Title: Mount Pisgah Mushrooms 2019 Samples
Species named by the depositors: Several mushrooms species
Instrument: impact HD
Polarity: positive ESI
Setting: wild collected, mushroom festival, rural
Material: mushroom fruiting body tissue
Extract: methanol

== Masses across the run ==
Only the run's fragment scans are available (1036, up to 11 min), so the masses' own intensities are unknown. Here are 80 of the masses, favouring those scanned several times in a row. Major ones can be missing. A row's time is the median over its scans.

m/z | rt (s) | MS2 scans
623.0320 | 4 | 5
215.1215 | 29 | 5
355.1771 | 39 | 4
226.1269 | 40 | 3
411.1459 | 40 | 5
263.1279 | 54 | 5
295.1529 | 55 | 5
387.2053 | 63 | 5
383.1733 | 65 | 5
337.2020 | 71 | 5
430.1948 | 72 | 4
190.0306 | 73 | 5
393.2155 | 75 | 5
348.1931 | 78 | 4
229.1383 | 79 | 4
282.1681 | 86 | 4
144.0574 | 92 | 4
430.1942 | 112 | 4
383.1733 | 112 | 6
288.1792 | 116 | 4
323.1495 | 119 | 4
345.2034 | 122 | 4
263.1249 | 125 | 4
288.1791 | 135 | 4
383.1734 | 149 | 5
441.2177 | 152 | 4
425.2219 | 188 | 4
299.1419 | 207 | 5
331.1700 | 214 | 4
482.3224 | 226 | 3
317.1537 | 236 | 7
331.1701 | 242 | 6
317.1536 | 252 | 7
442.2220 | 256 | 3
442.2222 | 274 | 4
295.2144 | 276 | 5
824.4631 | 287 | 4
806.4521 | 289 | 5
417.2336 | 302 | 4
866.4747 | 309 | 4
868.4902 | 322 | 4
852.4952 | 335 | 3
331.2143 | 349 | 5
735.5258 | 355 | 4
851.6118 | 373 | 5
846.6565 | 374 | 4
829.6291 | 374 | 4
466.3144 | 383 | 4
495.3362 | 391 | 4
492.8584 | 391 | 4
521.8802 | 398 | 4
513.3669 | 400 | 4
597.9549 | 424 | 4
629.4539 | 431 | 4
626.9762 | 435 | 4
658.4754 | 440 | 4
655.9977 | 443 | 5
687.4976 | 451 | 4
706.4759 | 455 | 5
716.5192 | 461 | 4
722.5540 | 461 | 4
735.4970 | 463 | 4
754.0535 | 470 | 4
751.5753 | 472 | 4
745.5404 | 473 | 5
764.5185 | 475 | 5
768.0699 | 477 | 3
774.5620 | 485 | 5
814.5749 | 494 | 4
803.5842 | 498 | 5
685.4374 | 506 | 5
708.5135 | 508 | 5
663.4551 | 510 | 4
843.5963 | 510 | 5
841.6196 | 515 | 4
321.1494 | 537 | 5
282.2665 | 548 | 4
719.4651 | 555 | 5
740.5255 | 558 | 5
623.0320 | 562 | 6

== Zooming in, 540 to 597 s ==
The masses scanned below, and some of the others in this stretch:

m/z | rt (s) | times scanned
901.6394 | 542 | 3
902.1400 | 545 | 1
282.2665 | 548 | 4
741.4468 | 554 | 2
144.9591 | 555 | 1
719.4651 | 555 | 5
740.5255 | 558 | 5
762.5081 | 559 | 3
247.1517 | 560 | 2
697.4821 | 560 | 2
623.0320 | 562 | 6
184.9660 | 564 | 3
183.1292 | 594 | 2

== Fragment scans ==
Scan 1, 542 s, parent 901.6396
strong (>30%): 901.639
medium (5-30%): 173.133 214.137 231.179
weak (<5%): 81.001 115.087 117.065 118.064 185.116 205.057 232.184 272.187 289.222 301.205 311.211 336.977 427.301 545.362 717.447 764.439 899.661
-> Fragments with one fitting formula: 173.133 C13H17+, 117.065 C4H9N2O2+, 115.087 C5H11N2O+. No formula scored well. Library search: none.

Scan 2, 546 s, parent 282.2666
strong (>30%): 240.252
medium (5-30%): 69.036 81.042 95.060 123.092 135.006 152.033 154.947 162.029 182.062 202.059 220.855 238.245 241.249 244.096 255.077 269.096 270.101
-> Fragments with one fitting formula: 123.092 C7H11N2+, 95.060 C5H7N2+. No formula scored well. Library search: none.

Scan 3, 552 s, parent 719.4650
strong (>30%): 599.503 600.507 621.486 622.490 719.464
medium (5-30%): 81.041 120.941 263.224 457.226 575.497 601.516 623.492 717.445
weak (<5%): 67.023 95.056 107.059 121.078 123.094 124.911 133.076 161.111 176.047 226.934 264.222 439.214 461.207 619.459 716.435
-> Tentatively the lipid PA 36:4 (C39H69O8P, [M+Na]+).
Peak formulas, by exact mass: 719.464: C39H69NaO8P+ (precursor); 622.490: C39H67NaO4+•; 621.486: C39H66NaO4+ loss of H3PO4; 599.503: C37H68NaO4+; 461.207: C23H35NaO6P+

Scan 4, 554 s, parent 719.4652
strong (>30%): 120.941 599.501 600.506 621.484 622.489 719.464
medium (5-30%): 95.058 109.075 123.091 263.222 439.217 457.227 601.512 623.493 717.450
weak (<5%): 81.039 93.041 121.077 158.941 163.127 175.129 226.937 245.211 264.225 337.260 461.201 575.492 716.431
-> Tentatively the lipid PA 36:4 (C39H69O8P, [M+Na]+).
Peak formulas, by exact mass: 719.464: C39H69NaO8P+ (precursor); 621.484: C39H66NaO4+ loss of H3PO4; 599.501: C37H68NaO4+; 263.222: C14H31O4+

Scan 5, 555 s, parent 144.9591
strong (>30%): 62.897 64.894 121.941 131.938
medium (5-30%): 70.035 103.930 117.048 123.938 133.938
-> Reads as inorganic or metal-containing ion.

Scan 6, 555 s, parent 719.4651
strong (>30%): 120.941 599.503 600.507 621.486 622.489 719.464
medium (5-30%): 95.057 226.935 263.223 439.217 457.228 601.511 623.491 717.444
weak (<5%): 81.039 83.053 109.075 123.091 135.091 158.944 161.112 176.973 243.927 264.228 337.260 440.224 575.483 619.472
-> Tentatively the lipid PA 36:4 (C39H69O8P, [M+Na]+).
Peak formulas, by exact mass: 719.464: C39H69NaO8P+ (precursor); 621.486: C39H66NaO4+ loss of H3PO4; 599.503: C37H68NaO4+; 263.223: C14H31O4+

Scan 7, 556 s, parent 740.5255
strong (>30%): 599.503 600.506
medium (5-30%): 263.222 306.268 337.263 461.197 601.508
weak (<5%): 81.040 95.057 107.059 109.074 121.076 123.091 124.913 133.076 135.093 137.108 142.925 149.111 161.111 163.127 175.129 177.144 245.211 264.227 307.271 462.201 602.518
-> Lipid: PE 36:4 (C41H74NO8P, [M+H]+).
Peak formulas, by exact mass: 599.503: C39H67O4+; 263.222: C14H31O4+

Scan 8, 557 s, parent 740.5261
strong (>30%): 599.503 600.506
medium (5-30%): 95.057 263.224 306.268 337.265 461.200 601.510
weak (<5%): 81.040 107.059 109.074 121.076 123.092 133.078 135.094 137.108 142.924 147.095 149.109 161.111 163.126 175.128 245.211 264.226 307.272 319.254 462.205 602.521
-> Level 3: PE 36:4 | C41H74NO8P | [M+H]+.
Peak formulas, by exact mass: 599.503: C39H67O4+

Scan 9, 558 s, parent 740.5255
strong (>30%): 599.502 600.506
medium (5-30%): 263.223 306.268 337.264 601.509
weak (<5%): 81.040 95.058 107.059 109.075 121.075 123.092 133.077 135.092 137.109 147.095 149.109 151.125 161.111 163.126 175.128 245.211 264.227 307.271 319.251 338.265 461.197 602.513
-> Fragments are those of a phosphatidylethanolamine. Mass fits PE 36:4, C41H74NO8P, as [M+H]+.
Peak formulas, by exact mass: 599.502: C39H67O4+; 263.223: C14H31O4+

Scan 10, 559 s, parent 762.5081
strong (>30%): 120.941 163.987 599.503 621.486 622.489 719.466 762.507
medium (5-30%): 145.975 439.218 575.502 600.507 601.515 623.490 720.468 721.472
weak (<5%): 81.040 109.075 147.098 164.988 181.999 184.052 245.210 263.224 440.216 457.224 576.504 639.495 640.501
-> Comes out with scan 7, and the two masses fit one molecule, C41H74NO8P, as [M+H]+ there and [M+Na]+ here. Probably PE 36:4, C41H74NO8P, as [M+Na]+. Another ion of the same compound would help confirm this.
Peak formulas, by exact mass: 762.507: C41H74NNaO8P+ (precursor); 719.466: C39H69NaO8P+ loss of C2H5N; 601.515: C37H70NaO4+

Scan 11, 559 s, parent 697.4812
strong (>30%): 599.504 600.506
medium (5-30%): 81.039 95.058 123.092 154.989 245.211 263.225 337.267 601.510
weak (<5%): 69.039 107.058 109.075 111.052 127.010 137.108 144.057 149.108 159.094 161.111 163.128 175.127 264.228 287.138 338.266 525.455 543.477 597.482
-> Comes out with scan 3, and the two masses fit one molecule, C39H69O8P, as [M+Na]+ there and [M+H]+ here. So this ion is probably C39H70O8P+.
Peak formulas, by exact mass: 599.504: C39H67O4+ loss of H3PO4; 245.211: C14H29O3+; 154.989: C6H4O3P+

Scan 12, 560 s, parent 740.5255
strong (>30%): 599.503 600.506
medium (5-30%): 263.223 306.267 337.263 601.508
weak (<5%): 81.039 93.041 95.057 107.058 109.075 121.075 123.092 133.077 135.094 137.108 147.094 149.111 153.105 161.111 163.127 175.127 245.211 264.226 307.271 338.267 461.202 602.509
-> Level 3: PE 36:4 | C41H74NO8P | [M+H]+.
Peak formulas, by exact mass: 599.503: C39H67O4+; 263.223: C17H29NO+•

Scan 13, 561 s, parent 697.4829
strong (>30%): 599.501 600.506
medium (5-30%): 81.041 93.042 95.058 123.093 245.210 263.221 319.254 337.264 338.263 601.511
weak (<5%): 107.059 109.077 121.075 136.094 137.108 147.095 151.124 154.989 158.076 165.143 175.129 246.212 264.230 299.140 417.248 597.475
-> Appears at about the same time as scan 3, and together they fit one molecule, C39H69O8P, as [M+Na]+ there and [M+H]+ here. The ion is then C39H70O8P+.
Peak formulas, by exact mass: 599.501: C39H67O4+ loss of H3PO4; 299.140: C15H24O4P+; 263.221: C14H31O4+; 245.210: C14H29O3+; 154.989: C6H4O3P+

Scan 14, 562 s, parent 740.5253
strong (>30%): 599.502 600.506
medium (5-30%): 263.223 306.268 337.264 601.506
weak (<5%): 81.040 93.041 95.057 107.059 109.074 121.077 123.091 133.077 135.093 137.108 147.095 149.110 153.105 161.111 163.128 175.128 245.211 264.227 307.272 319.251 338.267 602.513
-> Fragments are those of a phosphatidylethanolamine. Mass fits PE 36:4, C41H74NO8P, as [M+H]+.
Peak formulas, by exact mass: 599.502: C39H67O4+; 263.223: C14H31O4+

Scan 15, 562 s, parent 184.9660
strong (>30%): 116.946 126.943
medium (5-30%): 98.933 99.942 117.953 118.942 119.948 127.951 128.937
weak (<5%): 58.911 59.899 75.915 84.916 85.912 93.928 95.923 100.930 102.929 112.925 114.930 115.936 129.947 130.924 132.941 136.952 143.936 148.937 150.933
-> Reads as inorganic or metal-containing ion.

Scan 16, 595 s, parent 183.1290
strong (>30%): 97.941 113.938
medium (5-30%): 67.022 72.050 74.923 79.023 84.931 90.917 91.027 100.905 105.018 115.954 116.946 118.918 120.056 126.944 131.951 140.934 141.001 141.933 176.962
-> No formula scored well. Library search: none.

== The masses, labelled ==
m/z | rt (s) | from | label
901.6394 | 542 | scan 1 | unassigned
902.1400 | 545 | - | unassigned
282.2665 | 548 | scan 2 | unassigned
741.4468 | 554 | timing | probably [M+2Na-H]+ of the molecule that gives 719.4651 (tentatively PA 36:4)
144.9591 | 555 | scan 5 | probably an inorganic or metal-containing ion
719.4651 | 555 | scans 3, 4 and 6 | tentatively PA 36:4, C39H69O8P [M+Na]+
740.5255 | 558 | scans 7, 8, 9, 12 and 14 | PE 36:4, C41H74NO8P [M+H]+
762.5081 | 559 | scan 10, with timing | probably [M+Na]+ of the molecule that gives 740.5255 (PE 36:4)
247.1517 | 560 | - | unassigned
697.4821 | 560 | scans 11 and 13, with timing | probably [M+H]+ of the molecule that gives 719.4651 (tentatively PA 36:4)
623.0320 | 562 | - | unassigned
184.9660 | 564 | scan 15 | probably an inorganic or metal-containing ion
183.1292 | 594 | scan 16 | unassigned

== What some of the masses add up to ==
- At 555 s, 3 masses probably come from one molecule, tentatively PA 36:4 (C39H69O8P): 719.4651 [M+Na]+, 697.4821 [M+H]+ and 741.4468 [M+2Na-H]+.
- At 558 s, 2 masses probably come from one molecule, PE 36:4 (C41H74NO8P): 740.5255 [M+H]+ and 762.5081 [M+Na]+.